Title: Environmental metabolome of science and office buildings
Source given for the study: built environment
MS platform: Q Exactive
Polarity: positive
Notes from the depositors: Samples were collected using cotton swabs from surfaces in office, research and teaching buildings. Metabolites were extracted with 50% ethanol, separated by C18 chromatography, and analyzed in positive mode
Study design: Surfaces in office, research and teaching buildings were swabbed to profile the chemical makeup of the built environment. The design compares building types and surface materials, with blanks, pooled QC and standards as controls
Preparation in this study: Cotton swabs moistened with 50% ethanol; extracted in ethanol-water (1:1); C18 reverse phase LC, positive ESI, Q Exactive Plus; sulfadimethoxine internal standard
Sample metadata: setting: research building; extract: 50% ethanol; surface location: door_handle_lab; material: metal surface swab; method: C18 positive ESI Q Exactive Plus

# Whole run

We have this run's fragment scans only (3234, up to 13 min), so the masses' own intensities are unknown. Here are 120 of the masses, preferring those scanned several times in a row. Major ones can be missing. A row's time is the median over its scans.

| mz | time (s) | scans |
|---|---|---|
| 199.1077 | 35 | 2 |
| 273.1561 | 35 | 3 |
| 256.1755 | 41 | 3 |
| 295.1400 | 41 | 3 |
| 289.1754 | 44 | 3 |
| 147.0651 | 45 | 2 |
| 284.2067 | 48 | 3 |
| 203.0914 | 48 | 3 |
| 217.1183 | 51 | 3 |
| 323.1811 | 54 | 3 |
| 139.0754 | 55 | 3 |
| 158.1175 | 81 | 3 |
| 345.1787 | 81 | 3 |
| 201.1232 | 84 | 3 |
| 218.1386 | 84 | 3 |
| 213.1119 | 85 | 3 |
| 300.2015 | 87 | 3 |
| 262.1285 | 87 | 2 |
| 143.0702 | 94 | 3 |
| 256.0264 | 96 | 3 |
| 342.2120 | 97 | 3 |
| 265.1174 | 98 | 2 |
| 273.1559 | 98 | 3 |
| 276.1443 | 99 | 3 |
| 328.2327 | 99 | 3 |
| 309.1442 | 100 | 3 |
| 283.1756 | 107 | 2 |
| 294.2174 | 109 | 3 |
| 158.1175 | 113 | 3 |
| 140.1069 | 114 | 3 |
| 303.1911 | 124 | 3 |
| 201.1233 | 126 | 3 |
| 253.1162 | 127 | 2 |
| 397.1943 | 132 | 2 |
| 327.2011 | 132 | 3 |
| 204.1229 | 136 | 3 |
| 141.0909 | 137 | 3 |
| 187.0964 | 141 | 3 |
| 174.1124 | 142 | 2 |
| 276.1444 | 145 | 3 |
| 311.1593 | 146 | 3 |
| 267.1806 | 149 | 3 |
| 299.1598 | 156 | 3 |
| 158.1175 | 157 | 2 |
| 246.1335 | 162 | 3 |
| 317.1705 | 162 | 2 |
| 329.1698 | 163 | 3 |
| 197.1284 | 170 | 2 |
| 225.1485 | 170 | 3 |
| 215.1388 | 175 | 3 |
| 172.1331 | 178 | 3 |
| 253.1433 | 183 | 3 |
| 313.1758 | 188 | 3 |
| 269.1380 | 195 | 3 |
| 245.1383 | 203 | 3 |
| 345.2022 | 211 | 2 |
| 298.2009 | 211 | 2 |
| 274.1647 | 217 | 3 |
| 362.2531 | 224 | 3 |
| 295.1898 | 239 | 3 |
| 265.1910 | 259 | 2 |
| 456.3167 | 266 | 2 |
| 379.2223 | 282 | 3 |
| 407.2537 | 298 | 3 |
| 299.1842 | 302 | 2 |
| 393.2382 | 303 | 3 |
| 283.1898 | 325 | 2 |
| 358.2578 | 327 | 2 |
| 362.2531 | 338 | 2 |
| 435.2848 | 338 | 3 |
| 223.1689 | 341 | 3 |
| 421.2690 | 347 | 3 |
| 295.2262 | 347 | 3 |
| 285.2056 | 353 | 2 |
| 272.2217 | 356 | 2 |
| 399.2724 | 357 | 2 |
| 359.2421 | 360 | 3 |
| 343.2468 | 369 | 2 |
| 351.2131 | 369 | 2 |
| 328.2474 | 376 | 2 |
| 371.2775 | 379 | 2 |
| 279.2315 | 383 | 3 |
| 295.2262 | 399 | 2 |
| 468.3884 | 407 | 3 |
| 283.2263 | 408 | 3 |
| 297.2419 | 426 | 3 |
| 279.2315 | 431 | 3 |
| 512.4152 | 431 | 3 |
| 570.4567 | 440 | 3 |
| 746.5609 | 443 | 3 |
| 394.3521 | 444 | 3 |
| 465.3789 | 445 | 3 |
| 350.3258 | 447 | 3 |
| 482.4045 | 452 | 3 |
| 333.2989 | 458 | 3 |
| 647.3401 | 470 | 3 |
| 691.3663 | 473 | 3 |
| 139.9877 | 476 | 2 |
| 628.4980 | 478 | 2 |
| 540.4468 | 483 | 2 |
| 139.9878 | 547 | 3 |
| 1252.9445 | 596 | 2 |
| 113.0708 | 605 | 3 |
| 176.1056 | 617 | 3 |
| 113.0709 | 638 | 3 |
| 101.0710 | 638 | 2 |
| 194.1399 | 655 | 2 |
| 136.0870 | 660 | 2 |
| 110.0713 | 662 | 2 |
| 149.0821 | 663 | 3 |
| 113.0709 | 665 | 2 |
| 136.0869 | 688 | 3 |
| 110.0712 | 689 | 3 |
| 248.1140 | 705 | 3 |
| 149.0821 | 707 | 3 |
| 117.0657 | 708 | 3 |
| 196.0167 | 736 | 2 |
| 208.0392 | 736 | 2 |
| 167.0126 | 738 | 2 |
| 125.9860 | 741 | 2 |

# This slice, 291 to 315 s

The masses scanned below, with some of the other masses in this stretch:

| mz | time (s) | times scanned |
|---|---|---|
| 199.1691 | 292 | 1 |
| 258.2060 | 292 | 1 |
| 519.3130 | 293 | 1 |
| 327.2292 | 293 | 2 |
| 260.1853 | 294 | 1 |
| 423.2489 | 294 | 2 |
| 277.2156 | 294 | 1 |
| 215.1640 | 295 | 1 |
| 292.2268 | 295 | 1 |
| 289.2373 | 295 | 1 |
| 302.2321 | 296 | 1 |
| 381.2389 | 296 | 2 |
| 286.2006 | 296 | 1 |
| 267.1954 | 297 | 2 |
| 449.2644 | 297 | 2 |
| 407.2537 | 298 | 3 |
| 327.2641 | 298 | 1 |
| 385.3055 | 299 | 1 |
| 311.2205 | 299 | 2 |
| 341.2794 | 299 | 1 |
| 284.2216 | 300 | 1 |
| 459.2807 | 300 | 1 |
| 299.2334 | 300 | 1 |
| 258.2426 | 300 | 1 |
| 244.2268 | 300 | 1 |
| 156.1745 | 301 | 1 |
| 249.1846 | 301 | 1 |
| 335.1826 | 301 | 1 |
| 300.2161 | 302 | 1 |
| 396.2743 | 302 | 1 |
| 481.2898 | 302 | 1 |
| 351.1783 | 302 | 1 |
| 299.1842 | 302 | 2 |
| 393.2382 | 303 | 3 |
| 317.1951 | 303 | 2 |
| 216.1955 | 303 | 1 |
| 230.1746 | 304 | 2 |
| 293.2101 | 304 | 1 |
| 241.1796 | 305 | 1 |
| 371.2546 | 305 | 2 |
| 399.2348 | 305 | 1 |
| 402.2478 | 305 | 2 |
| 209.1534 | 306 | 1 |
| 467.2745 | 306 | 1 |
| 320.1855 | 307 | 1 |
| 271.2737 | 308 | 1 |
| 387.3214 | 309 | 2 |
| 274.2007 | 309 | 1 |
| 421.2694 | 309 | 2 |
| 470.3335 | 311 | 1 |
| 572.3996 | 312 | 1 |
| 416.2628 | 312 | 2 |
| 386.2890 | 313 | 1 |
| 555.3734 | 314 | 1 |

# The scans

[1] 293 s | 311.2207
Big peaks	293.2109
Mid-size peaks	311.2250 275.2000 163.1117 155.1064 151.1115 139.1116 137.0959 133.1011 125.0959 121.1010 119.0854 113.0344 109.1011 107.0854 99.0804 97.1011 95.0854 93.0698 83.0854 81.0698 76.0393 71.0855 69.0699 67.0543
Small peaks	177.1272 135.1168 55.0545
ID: The ion is C18H31O4+. May be an in-source fragment. Confidence 1.00.
Peak formulas, by exact mass: 55.0545: C4H7+ | 67.0543: C5H7+ | 69.0699: C5H9+ | 71.0855: C5H11+ | 81.0698: C6H9+ | 83.0854: C6H11+ | 93.0698: C7H9+ | 95.0854: C7H11+ | 97.1011: C7H13+ | 99.0804: C6H11O+ | 107.0854: C8H11+ | 109.1011: C8H13+ | 119.0854: C9H11+ loss of C9H20O4 | 121.1010: C9H13+ loss of C9H18O4 | 125.0959: C8H13O+ loss of C10H18O3 | 133.1011: C10H13+ loss of C8H18O4 | 135.1168: C10H15+ loss of C8H16O4 | 137.0959: C9H13O+ loss of C9H18O3 | 139.1116: C9H15O+ loss of C9H16O3 | 151.1115: C10H15O+ loss of C8H16O3 | 155.1064: C9H15O2+ loss of C9H16O2 | 163.1117: C11H15O+ loss of C7H16O3 | 177.1272: C12H17O+ loss of C6H14O3 | 275.2000: C18H27O2+ loss of 2 H2O | 293.2109: C18H29O3+ loss of H2O | 311.2250: C18H31O4+ (precursor)

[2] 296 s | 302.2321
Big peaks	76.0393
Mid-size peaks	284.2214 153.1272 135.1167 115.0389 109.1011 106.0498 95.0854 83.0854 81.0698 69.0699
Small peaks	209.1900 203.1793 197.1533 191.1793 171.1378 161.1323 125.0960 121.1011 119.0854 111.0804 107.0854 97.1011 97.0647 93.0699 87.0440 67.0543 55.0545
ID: A weak lead: FA 14:0;O amide of glycine, C16H31NO4, [M+H]+. Confidence 0.81.
Peak formulas, by exact mass: 55.0545: C4H7+ | 67.0543: C5H7+ | 69.0699: C5H9+ | 76.0393: C2H6NO2+ | 81.0698: C6H9+ | 83.0854: C6H11+ | 87.0440: C4H7O2+ | 93.0699: C7H9+ | 95.0854: C7H11+ | 97.0647: C6H9O+ | 97.1011: C7H13+ | 106.0498: C3H8NO3+ loss of C13H24O | 107.0854: C8H11+ | 109.1011: C8H13+ loss of C8H19NO4 | 111.0804: C7H11O+ loss of C9H21NO3 | 115.0389: C5H7O3+ loss of C11H25NO | 119.0854: C9H11+ | 121.1011: C9H13+ | 125.0960: C8H13O+ loss of C8H19NO3 | 135.1167: C10H15+ | 153.1272: C10H17O+ loss of C6H15NO3 | 161.1323: C12H17+ | 171.1378: C10H19O2+ loss of C6H13NO2 | 191.1793: C14H23+ | 197.1533: C12H21O2+ loss of C4H11NO2 | 203.1793: C15H23+ | 209.1900: C14H25O+ loss of C2H7NO3 | 284.2214: C16H30NO3+ loss of H2O

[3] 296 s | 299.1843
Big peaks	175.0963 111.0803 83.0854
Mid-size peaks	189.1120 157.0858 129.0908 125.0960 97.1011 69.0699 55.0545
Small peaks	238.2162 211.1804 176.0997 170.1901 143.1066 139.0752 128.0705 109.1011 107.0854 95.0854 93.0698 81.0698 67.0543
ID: Tentative composition C16H27O5+. Confidence 0.81.
Peak formulas, by exact mass: 55.0545: C4H7+ | 67.0543: C5H7+ | 69.0699: C5H9+ | 81.0698: C6H9+ | 83.0854: C6H11+ | 93.0698: C7H9+ | 95.0854: C7H11+ | 97.1011: C7H13+ | 107.0854: C8H11+ loss of C8H16O5 | 109.1011: C8H13+ loss of C8H14O5 | 111.0803: C7H11O+ loss of C9H16O4 | 125.0960: C8H13O+ loss of C8H14O4 | 129.0908: C7H13O2+ loss of C9H14O3 | 139.0752: C8H11O2+ loss of C8H16O3 | 143.1066: C8H15O2+ loss of C8H12O3 | 157.0858: C8H13O3+ loss of C8H14O2 | 175.0963: C8H15O4+ loss of C8H12O | 189.1120: C9H17O4+ loss of C7H10O

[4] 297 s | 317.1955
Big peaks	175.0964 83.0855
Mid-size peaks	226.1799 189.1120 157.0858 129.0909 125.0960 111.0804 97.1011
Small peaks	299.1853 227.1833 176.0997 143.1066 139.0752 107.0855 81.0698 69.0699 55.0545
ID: Ion C16H29O6+, likely [M+H]+ of C16H28O6; structure open. Confidence 0.96.
Peak formulas, by exact mass: 55.0545: C4H7+ | 69.0699: C5H9+ | 81.0698: C6H9+ | 83.0855: C6H11+ | 97.1011: C7H13+ | 107.0855: C8H11+ | 111.0804: C7H11O+ | 125.0960: C8H13O+ loss of C8H16O5 | 129.0909: C7H13O2+ loss of C9H16O4 | 139.0752: C8H11O2+ loss of C8H18O4 | 143.1066: C8H15O2+ loss of C8H14O4 | 157.0858: C8H13O3+ loss of C8H16O3 | 175.0964: C8H15O4+ loss of C8H14O2 | 189.1120: C9H17O4+ loss of C7H12O2 | 299.1853: C16H27O5+ loss of H2O
Chance of each structure for C16H28O6 [M+H]+: O=C(O)CCCCCCCOC(=O)CCCCCCC(=O)O (in silico) 0.14 | CCC(CCCC(=O)O)COC(=O)CCCCCCC(=O)O (in silico) 0.04 | none of these 0.82

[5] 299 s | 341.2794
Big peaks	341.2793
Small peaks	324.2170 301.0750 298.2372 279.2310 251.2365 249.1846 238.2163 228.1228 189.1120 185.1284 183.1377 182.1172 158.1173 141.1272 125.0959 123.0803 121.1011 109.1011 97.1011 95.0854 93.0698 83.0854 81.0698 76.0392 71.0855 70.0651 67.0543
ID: Tentative composition C19H37N2O3+. This scan alone may not settle the call. Confidence 0.87.
Peak formulas, by exact mass: 67.0543: C5H7+ | 70.0651: C4H8N+ | 71.0855: C5H11+ | 76.0392: C2H6NO2+ | 81.0698: C6H9+ | 83.0854: C6H11+ | 93.0698: C7H9+ | 95.0854: C7H11+ | 97.1011: C7H13+ | 109.1011: C8H13+ | 121.1011: C9H13+ | 123.0803: C8H11O+ | 125.0959: C8H13O+ | 141.1272: C9H17O+ | 158.1173: C8H16NO2+ loss of C11H21NO | 182.1172: C10H16NO2+ loss of C9H21NO | 183.1377: C11H19O2+ loss of C8H18N2O | 185.1284: C9H17N2O2+ loss of C10H20O | 238.2163: C15H28NO+ loss of C4H9NO2 | 249.1846: C16H25O2+ | 251.2365: C17H31O+ loss of C2H6N2O2 | 279.2310: C18H31O2+ loss of CH6N2O | 298.2372: C17H32NO3+ loss of C2H5N | 341.2793: C19H37N2O3+ (precursor)

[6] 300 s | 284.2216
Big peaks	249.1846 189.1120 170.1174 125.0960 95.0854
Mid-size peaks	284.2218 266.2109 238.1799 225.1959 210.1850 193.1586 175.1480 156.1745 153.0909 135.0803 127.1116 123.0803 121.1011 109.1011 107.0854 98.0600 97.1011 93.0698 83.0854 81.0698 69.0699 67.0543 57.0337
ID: Comes out with scan 2, and together they fit one molecule, C16H31NO4, as [M+H]+ there and [M+H-H2O]+ here. That would make the ion C16H30NO3+.
Peak formulas, by exact mass: 57.0337: C3H5O+ | 67.0543: C5H7+ | 69.0699: C5H9+ | 81.0698: C6H9+ | 83.0854: C6H11+ | 93.0698: C7H9+ loss of C9H21NO3 | 95.0854: C7H11+ loss of C9H19NO3 | 97.1011: C7H13+ loss of C9H17NO3 | 107.0854: C8H11+ loss of C8H19NO3 | 109.1011: C8H13+ loss of C8H17NO3 | 121.1011: C9H13+ loss of C7H17NO3 | 123.0803: C8H11O+ loss of C8H19NO2 | 125.0960: C8H13O+ loss of C8H17NO2 | 127.1116: C8H15O+ loss of C8H15NO2 | 135.0803: C9H11O+ | 153.0909: C9H13O2+ loss of C7H17NO | 156.1745: C10H22N+ loss of C6H8O3 | 170.1174: C9H16NO2+ loss of C7H14O | 175.1480: C13H19+ | 193.1586: C13H21O+ loss of C3H9NO2 | 210.1850: C13H24NO+ loss of C3H6O2 | 238.1799: C14H24NO2+ loss of C2H6O | 249.1846: C16H25O2+ loss of H2O + NH3 | 266.2109: C16H28NO2+ loss of H2O | 284.2218: C16H30NO3+ (precursor)

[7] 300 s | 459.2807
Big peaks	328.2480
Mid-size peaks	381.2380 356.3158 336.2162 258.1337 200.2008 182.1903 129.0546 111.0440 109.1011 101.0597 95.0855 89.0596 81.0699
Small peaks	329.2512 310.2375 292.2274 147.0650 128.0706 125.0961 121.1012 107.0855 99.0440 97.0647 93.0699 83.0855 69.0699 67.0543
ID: Small ions: 147.0650 C6H11O4+, 129.0546 C6H9O3+, 128.0706 C6H10NO2+, 125.0961 C8H13O+, 121.1012 C9H13+, 111.0440 C6H7O2+, 109.1011 C8H13+, 107.0855 C8H11+, 101.0597 C5H9O2+, 99.0440 C5H7O2+, 97.0647 C6H9O+, 95.0855 C7H11+, 93.0699 C7H9+, 89.0596 C4H9O2+, 83.0855 C6H11+, 81.0699 C6H9+, 69.0699 C5H9+, 67.0543 C5H7+. Commonly read as 89.0596 (polyethylene glycol unit), though other structures fit. Ranked ion formulas (unconfirmed): C21H39N4O7+ 0.25.

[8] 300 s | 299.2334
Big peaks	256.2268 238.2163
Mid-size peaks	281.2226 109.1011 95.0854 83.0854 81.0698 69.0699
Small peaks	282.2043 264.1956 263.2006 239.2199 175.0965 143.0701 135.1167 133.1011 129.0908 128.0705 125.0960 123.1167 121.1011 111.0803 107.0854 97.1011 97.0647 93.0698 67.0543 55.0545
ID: Ion C16H31N2O3+; neutral C16H30N2O3, RDBE 3; structure open.
Peak formulas, by exact mass: 55.0545: C4H7+ | 67.0543: C5H7+ | 69.0699: C5H9+ | 81.0698: C6H9+ | 83.0854: C6H11+ | 93.0698: C7H9+ | 95.0854: C7H11+ | 97.0647: C6H9O+ | 97.1011: C7H13+ | 107.0854: C8H11+ loss of C8H20N2O3 | 109.1011: C8H13+ loss of C8H18N2O3 | 111.0803: C7H11O+ loss of C9H20N2O2 | 121.1011: C9H13+ loss of C7H18N2O3 | 123.1167: C9H15+ loss of C7H16N2O3 | 125.0960: C8H13O+ loss of C8H18N2O2 | 128.0705: C6H10NO2+ loss of C10H21NO | 129.0908: C7H13O2+ loss of C9H18N2O | 133.1011: C10H13+ | 135.1167: C10H15+ loss of C6H16N2O3 | 143.0701: C7H11O3+ loss of C9H20N2 | 238.2163: C15H28NO+ loss of CH3NO2 | 256.2268: C15H30NO2+ loss of HNCO | 264.1956: C16H26NO2+ loss of H2O + NH3 | 281.2226: C16H29N2O2+ loss of H2O

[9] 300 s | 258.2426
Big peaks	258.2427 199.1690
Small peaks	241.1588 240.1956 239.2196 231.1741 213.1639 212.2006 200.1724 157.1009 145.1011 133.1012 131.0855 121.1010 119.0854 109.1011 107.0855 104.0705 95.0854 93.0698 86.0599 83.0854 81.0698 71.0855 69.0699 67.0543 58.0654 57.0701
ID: Tentative composition C15H32NO2+. Confidence 0.89.
Peak formulas, by exact mass: 57.0701: C4H9+ | 58.0654: C3H8N+ | 67.0543: C5H7+ | 69.0699: C5H9+ loss of C10H23NO2 | 71.0855: C5H11+ loss of C10H21NO2 | 81.0698: C6H9+ | 83.0854: C6H11+ loss of C9H21NO2 | 86.0599: C4H8NO+ loss of C11H24O | 93.0698: C7H9+ | 95.0854: C7H11+ | 104.0705: C4H10NO2+ loss of C11H22 | 107.0855: C8H11+ | 109.1011: C8H13+ | 119.0854: C9H11+ | 121.1010: C9H13+ | 133.1012: C10H13+ | 199.1690: C12H23O2+ loss of C3H9N | 212.2006: C13H26NO+ loss of C2H6O | 258.2427: C15H32NO2+ (precursor)
Chance of each structure for C15H32NO2 [M]+: Decanoylcholine, CCCCCCCCCC(=O)OCC[N+](C)(C)C 0.20 | none of these 0.80

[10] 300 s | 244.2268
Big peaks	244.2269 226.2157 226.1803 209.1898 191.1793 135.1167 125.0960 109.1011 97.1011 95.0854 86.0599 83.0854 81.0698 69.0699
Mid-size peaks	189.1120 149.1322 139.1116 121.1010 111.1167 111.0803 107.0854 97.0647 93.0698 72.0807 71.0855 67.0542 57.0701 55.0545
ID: The ion is C14H30NO2+. Confidence 1.00.
Peak formulas, by exact mass: 55.0545: C4H7+ loss of C10H23NO2 | 57.0701: C4H9+ loss of C10H21NO2 | 67.0542: C5H7+ | 69.0699: C5H9+ loss of C9H21NO2 | 71.0855: C5H11+ loss of C9H19NO2 | 72.0807: C4H10N+ loss of C10H20O2 | 81.0698: C6H9+ | 83.0854: C6H11+ loss of C8H19NO2 | 86.0599: C4H8NO+ loss of C10H22O | 93.0698: C7H9+ | 95.0854: C7H11+ | 97.0647: C6H9O+ | 97.1011: C7H13+ loss of C7H17NO2 | 107.0854: C8H11+ | 109.1011: C8H13+ | 111.0803: C7H11O+ | 111.1167: C8H15+ loss of C6H15NO2 | 121.1010: C9H13+ | 125.0960: C8H13O+ | 149.1322: C11H17+ | 191.1793: C14H23+ loss of 2 H2O + NH3 | 209.1898: C14H25O+ loss of H2O + NH3 | 226.2157: C14H28NO+ loss of H2O | 244.2269: C14H30NO2+ (precursor)

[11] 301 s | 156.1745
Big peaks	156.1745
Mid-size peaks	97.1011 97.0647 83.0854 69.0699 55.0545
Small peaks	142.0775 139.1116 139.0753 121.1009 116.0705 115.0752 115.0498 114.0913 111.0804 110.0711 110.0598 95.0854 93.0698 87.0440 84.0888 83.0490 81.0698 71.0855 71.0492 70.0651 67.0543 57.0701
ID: The ion is C10H22N+. May be an in-source fragment. Confidence 0.96.
Peak formulas, by exact mass: 55.0545: C4H7+ loss of C6H15N | 57.0701: C4H9+ loss of C6H13N | 67.0543: C5H7+ | 69.0699: C5H9+ loss of C5H13N | 70.0651: C4H8N+ loss of C6H14 | 71.0855: C5H11+ loss of C5H11N | 81.0698: C6H9+ | 83.0854: C6H11+ loss of C4H11N | 97.1011: C7H13+ loss of C3H9N | 156.1745: C10H22N+ (precursor)

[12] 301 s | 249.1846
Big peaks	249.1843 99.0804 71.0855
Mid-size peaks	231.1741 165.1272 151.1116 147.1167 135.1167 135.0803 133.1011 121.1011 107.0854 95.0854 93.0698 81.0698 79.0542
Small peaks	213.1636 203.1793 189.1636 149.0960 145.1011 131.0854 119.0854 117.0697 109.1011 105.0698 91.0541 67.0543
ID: The ion is C16H25O2+. Confidence 0.99.
Peak formulas, by exact mass: 67.0543: C5H7+ loss of C11H18O2 | 71.0855: C5H11+ loss of C11H14O2 | 79.0542: C6H7+ loss of C10H18O2 | 81.0698: C6H9+ loss of C10H16O2 | 91.0541: C7H7+ loss of C9H18O2 | 93.0698: C7H9+ loss of C9H16O2 | 95.0854: C7H11+ loss of C9H14O2 | 99.0804: C6H11O+ loss of C10H14O | 105.0698: C8H9+ loss of C8H16O2 | 107.0854: C8H11+ loss of C8H14O2 | 109.1011: C8H13+ loss of C8H12O2 | 117.0697: C9H9+ loss of C7H16O2 | 119.0854: C9H11+ loss of C7H14O2 | 121.1011: C9H13+ loss of C7H12O2 | 131.0854: C10H11+ loss of C6H14O2 | 133.1011: C10H13+ loss of C6H12O2 | 135.0803: C9H11O+ loss of C7H14O | 135.1167: C10H15+ loss of C6H10O2 | 145.1011: C11H13+ loss of C5H12O2 | 147.1167: C11H15+ loss of C5H10O2 | 149.0960: C10H13O+ loss of C6H12O | 151.1116: C10H15O+ loss of C6H10O | 165.1272: C11H17O+ loss of C5H8O | 189.1636: C14H21+ loss of C2H4O2 | 203.1793: C15H23+ loss of CH2O2 | 213.1636: C16H21+ loss of 2 H2O | 231.1741: C16H23O+ loss of H2O | 249.1843: C16H25O2+ (precursor)

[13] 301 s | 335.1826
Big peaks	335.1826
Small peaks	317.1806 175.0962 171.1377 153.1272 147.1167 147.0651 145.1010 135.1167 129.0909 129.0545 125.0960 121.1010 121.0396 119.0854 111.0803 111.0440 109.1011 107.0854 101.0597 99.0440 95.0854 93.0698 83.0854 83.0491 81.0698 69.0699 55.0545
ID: Ion C17H28NaO5+, likely [M+Na]+ of C17H28O5; structure open. This scan alone may not settle the call. Confidence 0.75.
Peak formulas, by exact mass: 55.0545: C4H7+ | 69.0699: C5H9+ | 81.0698: C6H9+ | 83.0491: C5H7O+ | 83.0854: C6H11+ | 93.0698: C7H9+ | 95.0854: C7H11+ | 99.0440: C5H7O2+ | 101.0597: C5H9O2+ | 107.0854: C8H11+ | 109.1011: C8H13+ | 111.0440: C6H7O2+ | 111.0803: C7H11O+ | 119.0854: C9H11+ | 121.1010: C9H13+ | 125.0960: C8H13O+ | 129.0545: C6H9O3+ | 129.0909: C7H13O2+ | 135.1167: C10H15+ | 145.1010: C11H13+ | 147.0651: C6H11O4+ loss of C11H17NaO | 147.1167: C11H15+ loss of C6H13NaO5 | 153.1272: C10H17O+ loss of C7H11NaO4 | 171.1377: C10H19O2+ loss of C7H9NaO3 | 175.0962: C8H15O4+ loss of C9H13NaO | 335.1826: C17H28NaO5+ (precursor)

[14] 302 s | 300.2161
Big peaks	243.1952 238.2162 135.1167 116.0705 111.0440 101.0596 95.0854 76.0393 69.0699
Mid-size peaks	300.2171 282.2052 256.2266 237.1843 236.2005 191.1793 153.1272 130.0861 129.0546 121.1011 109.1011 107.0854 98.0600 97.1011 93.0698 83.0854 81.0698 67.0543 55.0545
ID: Ion C16H30NO4+, likely [M+H]+ of C16H29NO4; structure open. Confidence 0.84.
Peak formulas, by exact mass: 55.0545: C4H7+ | 67.0543: C5H7+ | 69.0699: C5H9+ | 76.0393: C2H6NO2+ | 81.0698: C6H9+ | 83.0854: C6H11+ | 93.0698: C7H9+ | 95.0854: C7H11+ | 97.1011: C7H13+ | 98.0600: C5H8NO+ | 101.0596: C5H9O2+ loss of C11H21NO2 | 107.0854: C8H11+ loss of C8H19NO4 | 109.1011: C8H13+ loss of C8H17NO4 | 111.0440: C6H7O2+ loss of C10H23NO2 | 116.0705: C5H10NO2+ loss of C11H20O2 | 121.1011: C9H13+ loss of C7H17NO4 | 129.0546: C6H9O3+ loss of C10H21NO | 130.0861: C6H12NO2+ loss of C10H18O2 | 135.1167: C10H15+ loss of C6H15NO4 | 153.1272: C10H17O+ loss of C6H13NO3 | 191.1793: C14H23+ loss of C2H7NO4 | 236.2005: C15H26NO+ loss of CH2O2 + H2O | 237.1843: C15H25O2+ loss of CH5NO2 | 238.2162: C15H28NO+ loss of CH2O3 | 243.1952: C14H27O3+ loss of C2H3NO | 256.2266: C15H30NO2+ loss of CO2 | 282.2052: C16H28NO3+ loss of H2O | 300.2171: C16H30NO4+ (precursor)

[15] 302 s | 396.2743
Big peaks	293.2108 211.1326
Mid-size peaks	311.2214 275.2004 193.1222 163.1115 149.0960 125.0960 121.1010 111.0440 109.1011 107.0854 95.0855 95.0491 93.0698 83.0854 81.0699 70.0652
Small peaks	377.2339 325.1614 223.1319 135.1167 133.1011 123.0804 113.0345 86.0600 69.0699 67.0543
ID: Tentative composition C22H38NO5+. Confidence 0.82.
Peak formulas, by exact mass: 67.0543: C5H7+ | 69.0699: C5H9+ | 81.0699: C6H9+ | 83.0854: C6H11+ | 93.0698: C7H9+ | 95.0491: C6H7O+ | 95.0855: C7H11+ | 107.0854: C8H11+ | 109.1011: C8H13+ | 111.0440: C6H7O2+ | 121.1010: C9H13+ | 123.0804: C8H11O+ | 125.0960: C8H13O+ | 133.1011: C10H13+ | 135.1167: C10H15+ | 149.0960: C10H13O+ | 163.1115: C11H15O+ | 193.1222: C12H17O2+ | 211.1326: C12H19O3+ loss of C10H19NO2 | 223.1319: C13H19O3+ loss of C9H19NO2 | 275.2004: C18H27O2+ loss of C4H11NO3 | 293.2108: C18H29O3+ loss of C4H9NO2 | 311.2214: C18H31O4+ loss of C4H7NO

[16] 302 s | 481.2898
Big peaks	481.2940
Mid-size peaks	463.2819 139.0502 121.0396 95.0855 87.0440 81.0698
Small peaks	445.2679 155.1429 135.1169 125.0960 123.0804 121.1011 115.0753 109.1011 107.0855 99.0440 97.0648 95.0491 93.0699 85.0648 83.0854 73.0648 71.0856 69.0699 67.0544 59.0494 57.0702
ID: Neutral losses: 2 H2O to 445.2679. Small ions: 155.1429 C10H19O+, 139.0502 C6H7N2O2+, 135.1169 C10H15+, 125.0960 C8H13O+, 123.0804 C8H11O+, 121.1011 C9H13+, 115.0753 C6H11O2+, 109.1011 C8H13+, 107.0855 C8H11+, 99.0440 C5H7O2+, 97.0648 C6H9O+, 95.0855 C7H11+, 95.0491 C6H7O+, 93.0699 C7H9+, 87.0440 C4H7O2+, 85.0648 C5H9O+, 83.0854 C6H11+, 81.0698 C6H9+, 73.0648 C4H9O+, 71.0856 C5H11+, 69.0699 C5H9+, 67.0544 C5H7+, 59.0494 C3H7O+, 57.0702 C4H9+.

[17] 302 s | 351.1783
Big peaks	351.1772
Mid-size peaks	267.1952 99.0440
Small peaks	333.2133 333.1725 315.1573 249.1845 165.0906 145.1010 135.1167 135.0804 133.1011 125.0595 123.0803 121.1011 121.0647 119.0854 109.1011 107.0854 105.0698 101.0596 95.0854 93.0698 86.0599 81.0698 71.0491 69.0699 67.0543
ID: Tentative composition C17H28NaO6+. This ion alone may not settle the call. Confidence 0.66.
Peak formulas, by exact mass: 67.0543: C5H7+ | 69.0699: C5H9+ | 71.0491: C4H7O+ | 81.0698: C6H9+ | 93.0698: C7H9+ | 95.0854: C7H11+ | 99.0440: C5H7O2+ | 101.0596: C5H9O2+ | 105.0698: C8H9+ | 107.0854: C8H11+ | 109.1011: C8H13+ | 119.0854: C9H11+ | 121.0647: C8H9O+ | 121.1011: C9H13+ | 123.0803: C8H11O+ | 125.0595: C7H9O2+ | 133.1011: C10H13+ | 135.0804: C9H11O+ | 135.1167: C10H15+ | 145.1010: C11H13+ | 165.0906: C10H13O2+ loss of C7H15NaO4 | 249.1845: C16H25O2+ loss of CH3NaO4 | 267.1952: C16H27O3+ loss of CHNaO3 | 351.1772: C17H28NaO6+ (precursor)

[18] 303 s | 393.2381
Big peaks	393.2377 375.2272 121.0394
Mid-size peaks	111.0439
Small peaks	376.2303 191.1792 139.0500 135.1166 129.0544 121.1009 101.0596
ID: Tentative composition C21H33N2O5+. Confidence 0.63.
Peak formulas, by exact mass: 101.0596: C5H9O2+ | 111.0439: C6H7O2+ | 121.0394: C6H5N2O+ | 121.1009: C9H13+ | 129.0544: C6H9O3+ | 135.1166: C10H15+ | 139.0500: C6H7N2O2+ | 191.1792: C14H23+ | 375.2272: C21H31N2O4+ loss of H2O | 393.2377: C21H33N2O5+ (precursor)

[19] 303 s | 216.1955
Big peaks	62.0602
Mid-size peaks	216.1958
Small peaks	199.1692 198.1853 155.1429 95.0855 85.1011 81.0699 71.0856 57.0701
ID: The ion is C12H26NO2+. Confidence 1.00. Likely class: Organonitrogen compounds.
Peak formulas, by exact mass: 57.0701: C4H9+ loss of C8H17NO2 | 62.0602: C2H8NO+ loss of C10H18O | 71.0856: C5H11+ loss of C7H15NO2 | 81.0699: C6H9+ | 85.1011: C6H13+ loss of C6H13NO2 | 95.0855: C7H11+ | 155.1429: C10H19O+ loss of C2H7NO | 198.1853: C12H24NO+ loss of H2O | 199.1692: C12H23O2+ loss of NH3 | 216.1958: C12H26NO2+ (precursor)

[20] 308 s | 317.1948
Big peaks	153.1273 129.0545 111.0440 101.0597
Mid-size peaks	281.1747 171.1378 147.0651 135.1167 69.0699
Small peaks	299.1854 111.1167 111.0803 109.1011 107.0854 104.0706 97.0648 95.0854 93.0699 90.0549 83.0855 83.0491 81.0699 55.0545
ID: Ion C16H29O6+, likely [M+H]+ of C16H28O6; structure open. Confidence 0.97.
Peak formulas, by exact mass: 55.0545: C4H7+ | 69.0699: C5H9+ | 81.0699: C6H9+ | 83.0491: C5H7O+ | 83.0855: C6H11+ | 93.0699: C7H9+ | 95.0854: C7H11+ | 97.0648: C6H9O+ | 101.0597: C5H9O2+ | 107.0854: C8H11+ | 109.1011: C8H13+ | 111.0440: C6H7O2+ | 111.0803: C7H11O+ | 111.1167: C8H15+ | 129.0545: C6H9O3+ loss of C10H20O3 | 135.1167: C10H15+ loss of C6H14O6 | 147.0651: C6H11O4+ loss of C10H18O2 | 153.1273: C10H17O+ loss of C6H12O5 | 171.1378: C10H19O2+ loss of C6H10O4 | 281.1747: C16H25O4+ loss of 2 H2O | 299.1854: C16H27O5+ loss of H2O

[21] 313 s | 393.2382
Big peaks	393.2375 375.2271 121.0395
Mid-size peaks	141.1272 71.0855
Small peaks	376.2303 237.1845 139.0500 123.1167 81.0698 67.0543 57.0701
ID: Tentative composition C21H33N2O5+. Confidence 0.63.
Peak formulas, by exact mass: 57.0701: C4H9+ | 67.0543: C5H7+ | 71.0855: C5H11+ | 81.0698: C6H9+ | 121.0395: C6H5N2O+ | 123.1167: C9H15+ | 139.0500: C6H7N2O2+ | 141.1272: C9H17O+ | 237.1845: C15H25O2+ loss of C6H8N2O3 | 375.2271: C21H31N2O4+ loss of H2O | 393.2375: C21H33N2O5+ (precursor)

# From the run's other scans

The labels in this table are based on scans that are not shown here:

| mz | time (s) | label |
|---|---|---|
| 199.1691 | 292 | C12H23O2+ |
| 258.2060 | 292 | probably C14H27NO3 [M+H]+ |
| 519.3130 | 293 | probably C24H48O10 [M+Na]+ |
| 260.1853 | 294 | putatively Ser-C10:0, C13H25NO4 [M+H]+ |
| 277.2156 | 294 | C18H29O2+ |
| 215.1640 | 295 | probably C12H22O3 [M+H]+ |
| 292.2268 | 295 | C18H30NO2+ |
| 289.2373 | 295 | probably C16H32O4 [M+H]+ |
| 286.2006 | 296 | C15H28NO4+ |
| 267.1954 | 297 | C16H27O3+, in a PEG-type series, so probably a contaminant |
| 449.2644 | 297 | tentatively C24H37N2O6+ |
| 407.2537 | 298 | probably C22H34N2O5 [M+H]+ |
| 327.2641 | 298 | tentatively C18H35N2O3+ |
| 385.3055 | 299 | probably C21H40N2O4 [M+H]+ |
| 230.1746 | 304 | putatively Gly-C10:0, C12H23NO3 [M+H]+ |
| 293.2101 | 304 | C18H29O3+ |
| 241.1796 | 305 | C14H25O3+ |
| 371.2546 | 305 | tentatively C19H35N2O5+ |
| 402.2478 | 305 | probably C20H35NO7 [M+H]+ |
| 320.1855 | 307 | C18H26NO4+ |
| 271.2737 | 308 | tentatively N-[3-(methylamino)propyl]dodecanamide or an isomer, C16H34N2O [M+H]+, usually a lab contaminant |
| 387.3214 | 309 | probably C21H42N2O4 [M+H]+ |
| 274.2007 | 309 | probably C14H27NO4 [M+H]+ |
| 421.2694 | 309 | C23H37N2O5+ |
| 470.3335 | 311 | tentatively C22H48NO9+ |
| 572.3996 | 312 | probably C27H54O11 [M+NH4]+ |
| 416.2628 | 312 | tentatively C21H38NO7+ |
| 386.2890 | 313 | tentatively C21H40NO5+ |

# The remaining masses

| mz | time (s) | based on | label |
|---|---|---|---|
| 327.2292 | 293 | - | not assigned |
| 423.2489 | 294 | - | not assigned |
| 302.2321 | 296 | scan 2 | tentatively FA 14:0;O amide of glycine, C16H31NO4 [M+H]+ |
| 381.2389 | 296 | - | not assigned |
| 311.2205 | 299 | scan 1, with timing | C18H31O4+, though it may just be [M+Na]+ of the molecule that gives 289.2373 (C16H32O4) |
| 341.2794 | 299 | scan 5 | tentatively C19H37N2O3+ |
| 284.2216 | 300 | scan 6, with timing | probably [M+H-H2O]+ of the molecule that gives 302.2321 (tentatively FA 14:0;O amide of glycine) |
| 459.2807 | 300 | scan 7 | not assigned |
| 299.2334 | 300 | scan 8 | C16H31N2O3+ |
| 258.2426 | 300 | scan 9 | tentatively C15H32NO2+ |
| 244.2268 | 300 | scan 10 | C14H30NO2+ |
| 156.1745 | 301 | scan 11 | probably C10H22N+ |
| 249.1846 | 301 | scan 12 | C16H25O2+ |
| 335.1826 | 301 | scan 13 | probably C17H28O5 [M+Na]+ |
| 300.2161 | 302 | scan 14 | probably C16H29NO4 [M+H]+ |
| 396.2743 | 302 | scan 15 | tentatively C22H38NO5+ |
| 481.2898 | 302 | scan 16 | not assigned |
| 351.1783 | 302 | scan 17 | tentatively C17H28NaO6+ |
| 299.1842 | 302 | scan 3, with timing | probably [M+H-H2O]+ of the molecule that gives 317.1951 (C16H28O6) |
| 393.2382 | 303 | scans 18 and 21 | tentatively C21H33N2O5+ |
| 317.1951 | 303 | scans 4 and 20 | probably C16H28O6 [M+H]+ |
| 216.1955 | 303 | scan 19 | C12H26NO2+ |
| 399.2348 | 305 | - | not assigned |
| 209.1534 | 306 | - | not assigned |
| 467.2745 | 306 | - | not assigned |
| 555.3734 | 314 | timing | probably [M+H]+ of the molecule that gives 572.3996 (C27H54O11) |

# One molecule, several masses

- At 296 s, 2 masses probably come from one molecule, tentatively FA 14:0;O amide of glycine (C16H31NO4): 302.2321 [M+H]+ and 284.2216 [M+H-H2O]+.
- At 303 s, 2 masses probably come from one molecule, C16H28O6: 317.1951 [M+H]+ and 299.1842 [M+H-H2O]+.
- At 312 s, 2 masses probably come from one molecule, C27H54O11: 572.3996 [M+NH4]+ and 555.3734 [M+H]+.